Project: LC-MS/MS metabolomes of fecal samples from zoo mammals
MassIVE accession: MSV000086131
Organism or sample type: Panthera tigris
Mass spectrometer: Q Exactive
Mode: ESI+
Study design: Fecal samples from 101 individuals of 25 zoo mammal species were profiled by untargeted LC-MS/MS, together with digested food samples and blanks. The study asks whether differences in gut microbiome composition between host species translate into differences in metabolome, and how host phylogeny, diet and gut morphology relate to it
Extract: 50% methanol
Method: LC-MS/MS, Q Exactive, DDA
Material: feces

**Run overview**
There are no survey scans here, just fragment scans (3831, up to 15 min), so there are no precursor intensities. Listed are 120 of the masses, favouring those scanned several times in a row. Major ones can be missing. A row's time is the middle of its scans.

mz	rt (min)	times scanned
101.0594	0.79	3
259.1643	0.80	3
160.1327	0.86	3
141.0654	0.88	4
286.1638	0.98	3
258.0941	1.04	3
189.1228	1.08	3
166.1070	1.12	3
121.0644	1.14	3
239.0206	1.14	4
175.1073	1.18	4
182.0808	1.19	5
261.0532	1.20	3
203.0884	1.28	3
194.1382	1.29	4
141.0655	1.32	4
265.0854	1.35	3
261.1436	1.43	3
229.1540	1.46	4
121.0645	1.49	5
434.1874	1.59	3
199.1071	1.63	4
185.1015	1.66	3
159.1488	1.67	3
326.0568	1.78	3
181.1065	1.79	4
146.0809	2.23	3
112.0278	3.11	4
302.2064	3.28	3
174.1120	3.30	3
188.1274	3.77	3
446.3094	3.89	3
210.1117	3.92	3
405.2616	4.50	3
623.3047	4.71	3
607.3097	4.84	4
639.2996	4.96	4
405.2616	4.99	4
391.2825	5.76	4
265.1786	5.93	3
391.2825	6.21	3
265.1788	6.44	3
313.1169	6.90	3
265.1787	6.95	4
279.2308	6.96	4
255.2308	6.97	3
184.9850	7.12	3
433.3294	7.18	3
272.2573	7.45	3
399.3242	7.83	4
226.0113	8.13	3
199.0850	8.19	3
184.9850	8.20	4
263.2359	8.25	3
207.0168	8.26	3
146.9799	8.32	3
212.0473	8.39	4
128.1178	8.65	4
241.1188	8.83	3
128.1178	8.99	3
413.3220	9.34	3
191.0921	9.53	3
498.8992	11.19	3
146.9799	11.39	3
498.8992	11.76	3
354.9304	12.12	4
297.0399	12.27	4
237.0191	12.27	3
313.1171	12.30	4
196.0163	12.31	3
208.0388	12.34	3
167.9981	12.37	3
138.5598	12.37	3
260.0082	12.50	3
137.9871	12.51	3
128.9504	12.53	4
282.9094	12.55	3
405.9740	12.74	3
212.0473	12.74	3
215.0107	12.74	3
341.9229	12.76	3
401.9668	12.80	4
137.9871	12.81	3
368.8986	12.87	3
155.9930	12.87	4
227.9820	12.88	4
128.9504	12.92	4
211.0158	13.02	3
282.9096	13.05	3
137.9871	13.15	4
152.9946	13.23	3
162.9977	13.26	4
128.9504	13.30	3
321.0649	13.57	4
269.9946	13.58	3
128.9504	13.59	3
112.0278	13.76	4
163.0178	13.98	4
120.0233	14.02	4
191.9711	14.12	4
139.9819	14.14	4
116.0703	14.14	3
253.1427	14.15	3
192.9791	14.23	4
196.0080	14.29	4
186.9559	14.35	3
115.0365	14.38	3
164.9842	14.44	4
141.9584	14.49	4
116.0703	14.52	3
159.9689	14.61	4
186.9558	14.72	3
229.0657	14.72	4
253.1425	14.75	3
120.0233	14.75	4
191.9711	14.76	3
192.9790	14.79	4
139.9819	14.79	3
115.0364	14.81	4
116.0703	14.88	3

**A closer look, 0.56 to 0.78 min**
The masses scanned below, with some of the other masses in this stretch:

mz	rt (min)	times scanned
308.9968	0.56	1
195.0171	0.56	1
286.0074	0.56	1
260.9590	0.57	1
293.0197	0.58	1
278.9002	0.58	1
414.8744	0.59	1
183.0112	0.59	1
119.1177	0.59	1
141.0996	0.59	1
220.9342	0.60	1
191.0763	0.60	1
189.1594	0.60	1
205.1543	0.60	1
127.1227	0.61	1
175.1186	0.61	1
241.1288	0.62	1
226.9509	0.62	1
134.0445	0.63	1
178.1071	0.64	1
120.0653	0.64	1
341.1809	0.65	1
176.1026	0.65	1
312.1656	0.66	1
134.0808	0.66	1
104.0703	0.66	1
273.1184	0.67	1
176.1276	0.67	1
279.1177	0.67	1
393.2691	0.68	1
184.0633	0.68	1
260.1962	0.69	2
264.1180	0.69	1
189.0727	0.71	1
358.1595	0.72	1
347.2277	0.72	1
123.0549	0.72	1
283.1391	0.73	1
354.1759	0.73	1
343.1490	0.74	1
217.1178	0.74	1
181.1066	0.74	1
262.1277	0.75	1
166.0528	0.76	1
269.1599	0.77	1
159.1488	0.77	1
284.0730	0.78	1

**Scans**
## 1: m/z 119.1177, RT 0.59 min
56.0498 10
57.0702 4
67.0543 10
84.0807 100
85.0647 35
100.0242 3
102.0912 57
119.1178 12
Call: Ion C5H15N2O+, likely [M+H]+ of C5H14N2O; structure open. Confidence 0.80.
Annotated peaks:
- m/z 119.1178 C5H15N2O+ precursor
- m/z 102.0912 C5H12NO+
- m/z 84.0807 C5H10N+
- m/z 57.0702 C4H9+
- m/z 56.0498 C3H6N+
Chance of each structure for C5H14N2O [M+H]+:
- 3-Hydroxycadaverine, NCCC(O)CCN: 0.10
- 1,4-diaminopentan-3-ol, CC(N)C(O)CCN: 0.04
- other: 0.86

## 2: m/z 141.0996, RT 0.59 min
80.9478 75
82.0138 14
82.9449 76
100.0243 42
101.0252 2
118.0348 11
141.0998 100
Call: Comes out with scan 1, and together they fit one molecule, C5H14N2O, as [M+H]+ there and [M+Na]+ here. The ion is then C5H14N2NaO+.

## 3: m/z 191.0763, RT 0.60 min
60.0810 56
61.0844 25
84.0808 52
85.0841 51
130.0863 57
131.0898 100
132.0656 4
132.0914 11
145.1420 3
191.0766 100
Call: No confident formula. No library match.

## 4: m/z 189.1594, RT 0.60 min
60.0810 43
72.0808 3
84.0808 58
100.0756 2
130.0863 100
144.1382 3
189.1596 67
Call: The ion is C9H21N2O2+. Confidence 1.00.
Annotated peaks:
- m/z 189.1596 C9H21N2O2+ precursor
- m/z 130.0863 C6H12NO2+
- m/z 84.0808 C5H10N+
- m/z 60.0810 C3H10N+

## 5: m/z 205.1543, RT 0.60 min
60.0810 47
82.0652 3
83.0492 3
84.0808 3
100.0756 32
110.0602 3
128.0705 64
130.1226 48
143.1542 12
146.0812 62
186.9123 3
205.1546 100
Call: The ion is C9H21N2O3+. Confidence 0.99.
Annotated peaks:
- m/z 205.1546 C9H21N2O3+ precursor
- m/z 146.0812 C6H12NO3+
- m/z 143.1542 C8H19N2+
- m/z 130.1226 C7H16NO+
- m/z 128.0705 C6H10NO2+
- m/z 110.0602 C6H8NO+
- m/z 100.0756 C5H10NO+
- m/z 84.0808 C5H10N+
- m/z 83.0492 C5H7O+
- m/z 82.0652 C5H8N+
- m/z 60.0810 C3H10N+
Chance of each structure for C9H20N2O3 [M+H]+:
- 3-Hydroxy-N6,N6,N6-trimethyl-lysine, C[N+](C)(C)CCCC(O)C(N)C(=O)[O-]: 0.38
- other: 0.62

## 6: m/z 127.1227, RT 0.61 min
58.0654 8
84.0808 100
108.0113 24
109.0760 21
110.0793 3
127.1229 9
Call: The ion is C7H15N2+. Confidence 0.99.
Annotated peaks:
- m/z 127.1229 C7H15N2+ precursor
- m/z 84.0808 C5H10N+
- m/z 58.0654 C3H8N+

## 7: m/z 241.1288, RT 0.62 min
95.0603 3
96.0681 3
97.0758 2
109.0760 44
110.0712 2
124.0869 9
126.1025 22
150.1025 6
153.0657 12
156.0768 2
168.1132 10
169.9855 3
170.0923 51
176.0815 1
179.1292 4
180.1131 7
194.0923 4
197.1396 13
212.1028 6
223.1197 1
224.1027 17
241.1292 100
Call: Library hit: Anserine; C10H16N4O3; [M+H]+; Cn1cncc1CC(NC(=O)CCN)C(=O)O.
Annotated peaks:
- m/z 241.1292 C10H17N4O3+ precursor
- m/z 224.1027 C10H14N3O3+
- m/z 223.1197 C10H15N4O2+
- m/z 212.1028 C9H14N3O3+
- m/z 197.1396 C9H17N4O+
- m/z 194.0923 C9H12N3O2+
- m/z 180.1131 C9H14N3O+
- m/z 179.1292 C9H15N4+
- m/z 170.0923 C7H12N3O2+ (piece *NC(Cc1cncn1C)C(=O)O)
- m/z 168.1132 C8H14N3O+
- m/z 153.0657 C7H9N2O2+ (piece *C(Cc1cncn1C)C(=O)O)
- m/z 150.1025 C8H12N3+
- m/z 126.1025 C6H12N3+
- m/z 124.0869 C6H10N3+
- m/z 110.0712 C5H8N3+ histidine immonium
- m/z 109.0760 C6H9N2+
- m/z 97.0758 C5H9N2+ (piece *Cc1cncn1C)
- m/z 95.0603 C5H7N2+ (piece *Cc1cncn1C)

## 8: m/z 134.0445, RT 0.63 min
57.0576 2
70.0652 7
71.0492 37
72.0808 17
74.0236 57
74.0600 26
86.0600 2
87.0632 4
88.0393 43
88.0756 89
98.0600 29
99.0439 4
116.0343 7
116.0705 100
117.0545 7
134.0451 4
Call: The ion is C4H8NO4+.

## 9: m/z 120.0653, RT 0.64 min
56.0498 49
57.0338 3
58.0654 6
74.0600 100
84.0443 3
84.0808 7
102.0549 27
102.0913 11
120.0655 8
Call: Ion C4H10NO3+, likely [M+H]+ of C4H9NO3; structure open. Confidence 0.99.
Annotated peaks:
- m/z 120.0655 C4H10NO3+ precursor
- m/z 102.0549 C4H8NO2+
- m/z 74.0600 C3H8NO+
- m/z 58.0654 C3H8N+
- m/z 56.0498 C3H6N+
Chance of each structure for C4H9NO3 [M+H]+:
- threonine, CC(O)C(N)C(=O)O: 0.16
- other: 0.84

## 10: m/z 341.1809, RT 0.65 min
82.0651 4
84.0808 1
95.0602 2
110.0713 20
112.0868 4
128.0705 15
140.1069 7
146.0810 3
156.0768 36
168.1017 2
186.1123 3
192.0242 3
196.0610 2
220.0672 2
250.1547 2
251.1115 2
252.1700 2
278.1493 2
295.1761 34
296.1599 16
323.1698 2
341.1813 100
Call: Ion C15H25N4O5+, likely [M+H]+ of C15H24N4O5; structure open. Confidence 0.94. Likely class: Carboxylic acids and derivatives.
Annotated peaks:
- m/z 341.1813 C15H25N4O5+ precursor
- m/z 296.1599 C14H22N3O4+
- m/z 295.1761 C14H23N4O3+
- m/z 278.1493 C14H20N3O3+
- m/z 252.1700 C13H22N3O2+
- m/z 250.1547 C13H20N3O2+
- m/z 196.0610 C9H10NO4+
- m/z 186.1123 C9H16NO3+
- m/z 168.1017 C9H14NO2+
- m/z 156.0768 C6H10N3O2+
- m/z 146.0810 C6H12NO3+
- m/z 140.1069 C8H14NO+
- m/z 128.0705 C6H10NO2+
- m/z 112.0868 C5H10N3+
- m/z 110.0713 C5H8N3+
- m/z 95.0602 C5H7N2+
- m/z 82.0651 C5H8N+

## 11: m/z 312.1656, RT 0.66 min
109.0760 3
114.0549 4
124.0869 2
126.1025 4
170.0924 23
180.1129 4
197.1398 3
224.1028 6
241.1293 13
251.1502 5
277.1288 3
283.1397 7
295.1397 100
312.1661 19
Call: Ion C13H22N5O4+, likely [M+H]+ of C13H21N5O4; structure open. Confidence 0.99.
Annotated peaks:
- m/z 312.1661 C13H22N5O4+ precursor
- m/z 295.1397 C13H19N4O4+
- m/z 283.1397 C12H19N4O4+
- m/z 251.1502 C12H19N4O2+
- m/z 241.1293 C10H17N4O3+
- m/z 224.1028 C10H14N3O3+
- m/z 170.0924 C7H12N3O2+
- m/z 126.1025 C6H12N3+
Chance of each structure for C13H21N5O4 [M+H]+:
- Cn1cncc1CC(NC(=O)CCNC(=O)CCN)C(=O)O (in silico): 0.21
- other: 0.79

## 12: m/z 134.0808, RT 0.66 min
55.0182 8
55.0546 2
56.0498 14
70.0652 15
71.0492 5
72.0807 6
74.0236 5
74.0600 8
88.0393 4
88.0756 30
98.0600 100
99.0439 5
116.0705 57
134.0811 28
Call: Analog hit: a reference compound | CCCNC(C(=O)O)C(C)O | [M+H]+ | delta -28.0313 | -C2H4. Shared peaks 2, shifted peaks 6. So [M+H]+ of C5H11NO3. The scaffold is a hypothesis.
Annotated peaks:
- m/z 134.0811 C5H12NO3+ precursor
- m/z 116.0705 C5H10NO2+
- m/z 98.0600 C5H8NO+
- m/z 88.0756 C4H10NO+
- m/z 88.0393 C3H6NO2+
- m/z 74.0600 C3H8NO+
- m/z 74.0236 C2H4NO2+
- m/z 72.0807 C4H10N+
- m/z 70.0652 C4H8N+
- m/z 56.0498 C3H6N+

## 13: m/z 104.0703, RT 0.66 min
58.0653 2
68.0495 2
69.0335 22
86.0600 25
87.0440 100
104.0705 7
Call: Neutral formula C4H9NO2 ([M+H]+); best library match gamma-Aminobutyric acid, SMILES NCCCC(=O)O. Could also be 3-aminoisobutanoic acid (CC(CN)C(=O)O).
Annotated peaks:
- m/z 104.0705 C4H10NO2+ precursor
- m/z 87.0440 C4H7O2+
- m/z 86.0600 C4H8NO+
- m/z 69.0335 C4H5O+
- m/z 68.0495 C4H6N+

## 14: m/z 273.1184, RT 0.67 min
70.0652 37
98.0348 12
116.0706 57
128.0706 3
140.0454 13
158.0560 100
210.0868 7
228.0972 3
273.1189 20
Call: Ion C10H17N4O5+, likely [M+H]+ of C10H16N4O5; structure open. Confidence 0.96.
Annotated peaks:
- m/z 273.1189 C10H17N4O5+ precursor
- m/z 210.0868 C9H12N3O3+
- m/z 158.0560 C5H8N3O3+
- m/z 140.0454 C5H6N3O2+
- m/z 116.0706 C5H10NO2+
- m/z 98.0348 C3H4N3O+
- m/z 70.0652 C4H8N+
Chance of each structure for C10H16N4O5 [M+H]+:
- NC(CCCN=C1NC(=O)C(CC(=O)O)N1)C(=O)O (in silico): 0.21
- other: 0.79

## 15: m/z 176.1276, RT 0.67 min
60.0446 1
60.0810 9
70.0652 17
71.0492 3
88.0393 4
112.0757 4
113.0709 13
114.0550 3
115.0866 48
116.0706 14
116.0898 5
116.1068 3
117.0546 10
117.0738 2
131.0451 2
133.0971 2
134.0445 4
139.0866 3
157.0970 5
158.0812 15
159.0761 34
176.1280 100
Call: Ion C8H18NO3+, likely [M+H]+ of C8H17NO3; structure open.

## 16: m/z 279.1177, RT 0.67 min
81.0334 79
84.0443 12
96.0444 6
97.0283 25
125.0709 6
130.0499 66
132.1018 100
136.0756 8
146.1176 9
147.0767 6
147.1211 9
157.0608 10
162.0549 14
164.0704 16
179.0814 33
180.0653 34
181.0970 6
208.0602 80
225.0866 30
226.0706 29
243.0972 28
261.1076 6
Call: Ion C10H19N2O7+, likely [M+H]+ of C10H18N2O7; structure open. Confidence 0.94.
Annotated peaks:
- m/z 261.1076 C10H17N2O6+
- m/z 243.0972 C10H15N2O5+
- m/z 226.0706 C10H12NO5+
- m/z 225.0866 C10H13N2O4+
- m/z 208.0602 C10H10NO4+
- m/z 181.0970 C9H13N2O2+
- m/z 180.0653 C9H10NO3+
- m/z 179.0814 C9H11N2O2+
- m/z 164.0704 C9H10NO2+
- m/z 162.0549 C9H8NO2+
- m/z 157.0608 C6H9N2O3+
- m/z 147.0767 C5H11N2O3+
- m/z 146.1176 C7H16NO2+
- m/z 136.0756 C8H10NO+
- m/z 132.1018 C6H14NO2+
- m/z 130.0499 C5H8NO3+
- m/z 125.0709 C6H9N2O+
- m/z 97.0283 C5H5O2+
- m/z 96.0444 C5H6NO+
- m/z 84.0443 C4H6NO+
- m/z 81.0334 C5H5O+

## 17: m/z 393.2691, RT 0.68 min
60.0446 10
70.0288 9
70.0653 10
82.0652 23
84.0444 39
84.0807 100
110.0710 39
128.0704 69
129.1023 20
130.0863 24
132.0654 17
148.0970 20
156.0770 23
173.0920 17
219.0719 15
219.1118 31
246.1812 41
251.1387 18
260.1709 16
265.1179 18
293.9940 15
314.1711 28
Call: By mass alone: 173.0920 C7H13N2O3+, 156.0770 C6H10N3O2+, 148.0970 C6H14NO3+, 132.0654 C5H10NO3+, 130.0863 C6H12NO2+, 129.1023 C6H13N2O+, 128.0704 C6H10NO2+, 110.0710 C5H8N3+, 84.0807 C5H10N+, 84.0444 C4H6NO+, 82.0652 C5H8N+, 70.0653 C4H8N+, 70.0288 C3H4NO+, 60.0446 C2H6NO+. Commonly read as 110.0710 (histidine immonium), 84.0807 (lysine or pipecolate immonium), 84.0444 (glutamate or glutamine fragment), though other structures fit. Ranked ion formulas (unconfirmed): C17H37N4O6+, score 0.24. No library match.

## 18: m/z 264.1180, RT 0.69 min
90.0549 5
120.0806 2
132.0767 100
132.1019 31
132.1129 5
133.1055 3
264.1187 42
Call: Ion C9H18N3O6+, likely [M+H]+ of C9H17N3O6; structure open. Confidence 0.89. Likely class: Carboxylic acids and derivatives.
Annotated peaks:
- m/z 264.1187 C9H18N3O6+ precursor
- m/z 132.1129 C5H14N3O+
- m/z 132.1019 C6H14NO2+
- m/z 132.0767 C4H10N3O2+
- m/z 90.0549 C3H8NO2+
Chance of each structure for C9H17N3O6 [M+H]+:
- Creatine riboside, CN(CC(=O)O)C(N)=NC1OC(CO)C(O)C1O: 0.50
- CN(CC(=O)OC1OCC(O)C(O)C1O)C(=N)N (in silico): 0.03
- other: 0.47

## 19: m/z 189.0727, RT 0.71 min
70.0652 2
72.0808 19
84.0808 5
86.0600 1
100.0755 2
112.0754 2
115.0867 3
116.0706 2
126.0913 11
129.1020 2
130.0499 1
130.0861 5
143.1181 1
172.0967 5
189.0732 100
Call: By mass alone: 130.0499 C5H8NO3+, 116.0706 C5H10NO2+, 115.0867 C5H11N2O+, 112.0754 C6H10NO+, 86.0600 C4H8NO+. No confident formula. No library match.

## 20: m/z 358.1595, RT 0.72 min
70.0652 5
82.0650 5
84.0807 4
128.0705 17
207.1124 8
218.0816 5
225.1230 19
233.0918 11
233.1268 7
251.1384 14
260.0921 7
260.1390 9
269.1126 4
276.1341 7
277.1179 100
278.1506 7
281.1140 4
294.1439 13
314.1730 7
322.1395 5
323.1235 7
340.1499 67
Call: Ion C15H24N3O7+, likely [M+H]+ of C15H23N3O7; structure open. Confidence 0.76.
Annotated peaks:
- m/z 340.1499 C15H22N3O6+
- m/z 323.1235 C15H19N2O6+
- m/z 322.1395 C15H20N3O5+
- m/z 294.1439 C14H20N3O4+
- m/z 281.1140 C13H17N2O5+
- m/z 278.1506 C14H20N3O3+
- m/z 277.1179 C14H17N2O4+
- m/z 276.1341 C14H18N3O3+
- m/z 260.1390 C14H18N3O2+
- m/z 260.0921 C14H14NO4+
- m/z 251.1384 C13H19N2O3+
- m/z 233.0918 C12H13N2O3+
- m/z 225.1230 C11H17N2O3+
- m/z 218.0816 C12H12NO3+
- m/z 207.1124 C11H15N2O2+
- m/z 128.0705 C6H10NO2+
- m/z 84.0807 C5H10N+
- m/z 82.0650 C5H8N+
- m/z 70.0652 C4H8N+

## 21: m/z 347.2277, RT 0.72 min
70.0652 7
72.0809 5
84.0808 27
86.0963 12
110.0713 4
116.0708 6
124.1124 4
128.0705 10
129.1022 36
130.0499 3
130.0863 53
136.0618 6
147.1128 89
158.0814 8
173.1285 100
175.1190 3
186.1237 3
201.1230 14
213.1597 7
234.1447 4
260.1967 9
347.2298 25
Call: Ion C15H31N4O5+, likely [M+H]+ of C15H30N4O5; structure open. Confidence 0.96. Likely class: Polypeptides.
Annotated peaks:
- m/z 347.2298 C15H31N4O5+ precursor
- m/z 260.1967 C12H26N3O3+
- m/z 213.1597 C11H21N2O2+
- m/z 201.1230 C9H17N2O3+
- m/z 173.1285 C8H17N2O2+
- m/z 158.0814 C7H12NO3+
- m/z 147.1128 C6H15N2O2+
- m/z 130.0863 C6H12NO2+
- m/z 129.1022 C6H13N2O+
- m/z 128.0705 C6H10NO2+
- m/z 124.1124 C8H14N+
- m/z 116.0708 C5H10NO2+
- m/z 86.0963 C5H12N+
- m/z 84.0808 C5H10N+
- m/z 72.0809 C4H10N+
- m/z 70.0652 C4H8N+
Chance of each structure for C15H30N4O5 [M+H]+:
- isoleucylseryllysine, CCC(C)C(N)C(=O)NC(CO)C(=O)NC(CCCCN)C(=O)O: 0.13
- Leu-Ser-Lys, CC(C)CC(N)C(=O)NC(CO)C(=O)NC(CCCCN)C(=O)O: 0.09
- serylisoleucyllysine, CCC(C)C(NC(=O)C(N)CO)C(=O)NC(CCCCN)C(=O)O: 0.06
- serylleucyllysine, CC(C)CC(NC(=O)C(N)CO)C(=O)NC(CCCCN)C(=O)O: 0.05
- other: 0.67

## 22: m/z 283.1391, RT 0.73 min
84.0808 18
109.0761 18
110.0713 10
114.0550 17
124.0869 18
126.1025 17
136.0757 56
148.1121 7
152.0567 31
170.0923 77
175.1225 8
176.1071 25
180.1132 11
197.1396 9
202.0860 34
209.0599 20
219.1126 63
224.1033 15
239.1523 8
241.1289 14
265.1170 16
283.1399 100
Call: Tentative composition C12H19N4O4+. Confidence 0.59.
Annotated peaks:
- m/z 283.1399 C12H19N4O4+ precursor
- m/z 241.1289 C10H17N4O3+
- m/z 224.1033 C10H14N3O3+
- m/z 197.1396 C9H17N4O+
- m/z 180.1132 C9H14N3O+
- m/z 176.1071 C11H14NO+
- m/z 175.1225 C11H15N2+
- m/z 170.0923 C7H12N3O2+
- m/z 148.1121 C10H14N+
- m/z 136.0757 C8H10NO+
- m/z 126.1025 C6H12N3+
- m/z 124.0869 C6H10N3+
- m/z 114.0550 C5H8NO2+
- m/z 110.0713 C5H8N3+
- m/z 109.0761 C6H9N2+
- m/z 84.0808 C5H10N+
Chance of each structure for C12H18N4O4 [M+H]+:
- CC(=O)NCCC(=O)NC(Cc1cncn1C)C(=O)O (in silico): 0.12
- other: 0.88

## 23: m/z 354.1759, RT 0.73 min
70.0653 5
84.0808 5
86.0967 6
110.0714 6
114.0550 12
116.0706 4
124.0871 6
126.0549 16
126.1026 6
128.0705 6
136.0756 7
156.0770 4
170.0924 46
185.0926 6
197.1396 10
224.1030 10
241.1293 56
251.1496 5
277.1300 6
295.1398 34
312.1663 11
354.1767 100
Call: Ion C15H24N5O5+, likely [M+H]+ of C15H23N5O5; structure open. Confidence 0.98.
Annotated peaks:
- m/z 354.1767 C15H24N5O5+ precursor
- m/z 312.1663 C13H22N5O4+
- m/z 295.1398 C13H19N4O4+
- m/z 277.1300 C13H17N4O3+
- m/z 251.1496 C12H19N4O2+
- m/z 241.1293 C10H17N4O3+
- m/z 224.1030 C10H14N3O3+
- m/z 197.1396 C9H17N4O+
- m/z 185.0926 C8H13N2O3+
- m/z 170.0924 C7H12N3O2+
- m/z 156.0770 C6H10N3O2+
- m/z 136.0756 C8H10NO+
- m/z 128.0705 C6H10NO2+
- m/z 126.1026 C6H12N3+
- m/z 126.0549 C6H8NO2+
- m/z 124.0871 C6H10N3+
- m/z 116.0706 C5H10NO2+
- m/z 114.0550 C5H8NO2+
- m/z 110.0714 C5H8N3+
- m/z 86.0967 C5H12N+
- m/z 84.0808 C5H10N+
- m/z 70.0653 C4H8N+
Chance of each structure for C15H23N5O5 [M+H]+:
- CC(=O)NCCC(=O)NCCC(=O)NC(Cc1cncn1C)C(=O)O (in silico): 0.23
- other: 0.77

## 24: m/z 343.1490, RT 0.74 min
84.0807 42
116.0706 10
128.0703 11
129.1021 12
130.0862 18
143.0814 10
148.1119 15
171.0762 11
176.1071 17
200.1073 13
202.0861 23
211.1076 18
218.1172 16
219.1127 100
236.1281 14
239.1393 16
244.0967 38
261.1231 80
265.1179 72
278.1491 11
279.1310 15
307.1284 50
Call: Ion C15H23N2O7+, likely [M+H]+ of C15H22N2O7; structure open. Confidence 0.90.
Annotated peaks:
- m/z 307.1284 C15H19N2O5+
- m/z 265.1179 C13H17N2O4+
- m/z 261.1231 C14H17N2O3+
- m/z 244.0967 C14H14NO3+
- m/z 239.1393 C12H19N2O3+
- m/z 236.1281 C13H18NO3+
- m/z 219.1127 C12H15N2O2+
- m/z 218.1172 C13H16NO2+
- m/z 211.1076 C10H15N2O3+
- m/z 202.0861 C12H12NO2+
- m/z 200.1073 C13H14NO+
- m/z 176.1071 C11H14NO+
- m/z 171.0762 C7H11N2O3+
- m/z 148.1119 C10H14N+
- m/z 143.0814 C6H11N2O2+
- m/z 130.0862 C6H12NO2+
- m/z 129.1021 C6H13N2O+
- m/z 128.0703 C6H10NO2+
- m/z 116.0706 C5H10NO2+
- m/z 84.0807 C5H10N+

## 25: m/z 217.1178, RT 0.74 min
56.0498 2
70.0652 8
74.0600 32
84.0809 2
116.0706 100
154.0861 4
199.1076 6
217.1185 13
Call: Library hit: H-thr-pro-oh; C9H16N2O4; [M+H]+; CC(O)C(N)C(=O)N1CCCC1C(=O)O. Stereochemistry is not determined.
Annotated peaks:
- m/z 217.1185 C9H17N2O4+ precursor
- m/z 199.1076 C9H15N2O3+
- m/z 154.0861 C8H12NO2+
- m/z 116.0706 C5H10NO2+ (piece *N1CCCC1C(=O)O)
- m/z 84.0809 C5H10N+
- m/z 74.0600 C3H8NO+
- m/z 70.0652 C4H8N+ pyrrolinium (proline/pyrrolidine immonium)
- m/z 56.0498 C3H6N+

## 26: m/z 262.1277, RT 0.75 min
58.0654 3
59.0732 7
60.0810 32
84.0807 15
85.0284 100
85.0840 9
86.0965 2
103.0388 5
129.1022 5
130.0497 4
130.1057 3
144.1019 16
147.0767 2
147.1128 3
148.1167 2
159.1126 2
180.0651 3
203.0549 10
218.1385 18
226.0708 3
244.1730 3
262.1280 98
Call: [M+H]+ of CAR 4:1;O2, C11H19NO6 (rule-based lipid annotation). Only the carbons, unsaturation and extra oxygens of the chain are known.
Annotated peaks:
- m/z 262.1280 C11H20NO6+ precursor
- m/z 218.1385 C10H20NO4+
- m/z 203.0549 C8H11O6+
- m/z 144.1019 C7H14NO2+
- m/z 103.0388 C4H7O3+
- m/z 85.0284 C4H5O2+
- m/z 84.0807 C5H10N+
- m/z 60.0810 C3H10N+

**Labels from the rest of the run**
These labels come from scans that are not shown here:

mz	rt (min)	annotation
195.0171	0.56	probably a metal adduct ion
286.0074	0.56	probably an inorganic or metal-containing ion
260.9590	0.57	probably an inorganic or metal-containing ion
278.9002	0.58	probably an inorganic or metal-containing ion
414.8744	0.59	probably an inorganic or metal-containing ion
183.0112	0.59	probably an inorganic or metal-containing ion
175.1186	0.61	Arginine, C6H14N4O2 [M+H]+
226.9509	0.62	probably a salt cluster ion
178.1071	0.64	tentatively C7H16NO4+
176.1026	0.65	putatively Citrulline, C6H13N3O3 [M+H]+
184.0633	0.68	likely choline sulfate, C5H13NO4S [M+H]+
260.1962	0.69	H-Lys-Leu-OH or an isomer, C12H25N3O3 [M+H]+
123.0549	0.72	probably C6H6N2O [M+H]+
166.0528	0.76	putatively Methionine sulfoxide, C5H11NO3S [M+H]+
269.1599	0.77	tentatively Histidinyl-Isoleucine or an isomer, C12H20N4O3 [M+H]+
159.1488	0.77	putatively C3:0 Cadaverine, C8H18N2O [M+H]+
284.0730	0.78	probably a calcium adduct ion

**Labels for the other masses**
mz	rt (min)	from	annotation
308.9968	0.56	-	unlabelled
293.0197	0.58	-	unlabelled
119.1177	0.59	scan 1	probably C5H14N2O [M+H]+
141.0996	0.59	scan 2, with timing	probably [M+Na]+ of the molecule that gives 119.1177 (C5H14N2O)
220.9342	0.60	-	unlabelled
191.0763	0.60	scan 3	unlabelled
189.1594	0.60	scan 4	C9H21N2O2+
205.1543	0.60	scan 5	C9H21N2O3+
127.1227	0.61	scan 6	C7H15N2+
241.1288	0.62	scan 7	putatively Anserine, C10H16N4O3 [M+H]+
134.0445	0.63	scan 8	probably C4H8NO4+
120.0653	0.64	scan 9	probably C4H9NO3 [M+H]+
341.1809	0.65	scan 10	probably C15H24N4O5 [M+H]+
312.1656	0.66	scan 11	probably C13H21N5O4 [M+H]+
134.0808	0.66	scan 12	probably C5H11NO3 [M+H]+
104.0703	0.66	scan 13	putatively gamma-Aminobutyric acid or an isomer, C4H9NO2 [M+H]+
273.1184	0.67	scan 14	probably C10H16N4O5 [M+H]+
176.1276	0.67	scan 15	probably C8H17NO3 [M+H]+
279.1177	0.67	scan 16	probably C10H18N2O7 [M+H]+
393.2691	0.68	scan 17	unlabelled
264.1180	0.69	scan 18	probably C9H17N3O6 [M+H]+
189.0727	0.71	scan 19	unlabelled
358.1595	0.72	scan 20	probably C15H23N3O7 [M+H]+
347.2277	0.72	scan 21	probably C15H30N4O5 [M+H]+
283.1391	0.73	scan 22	tentatively C12H19N4O4+
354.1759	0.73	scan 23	probably C15H23N5O5 [M+H]+
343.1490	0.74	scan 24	probably C15H22N2O7 [M+H]+
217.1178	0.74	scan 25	putatively H-thr-pro-oh, C9H16N2O4 [M+H]+
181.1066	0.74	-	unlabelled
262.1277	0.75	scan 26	CAR 4:1;O2, C11H19NO6 [M+H]+

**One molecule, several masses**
- At 0.59 min, 2 masses probably come from one molecule, C5H14N2O: 119.1177 [M+H]+ and 141.0996 [M+Na]+.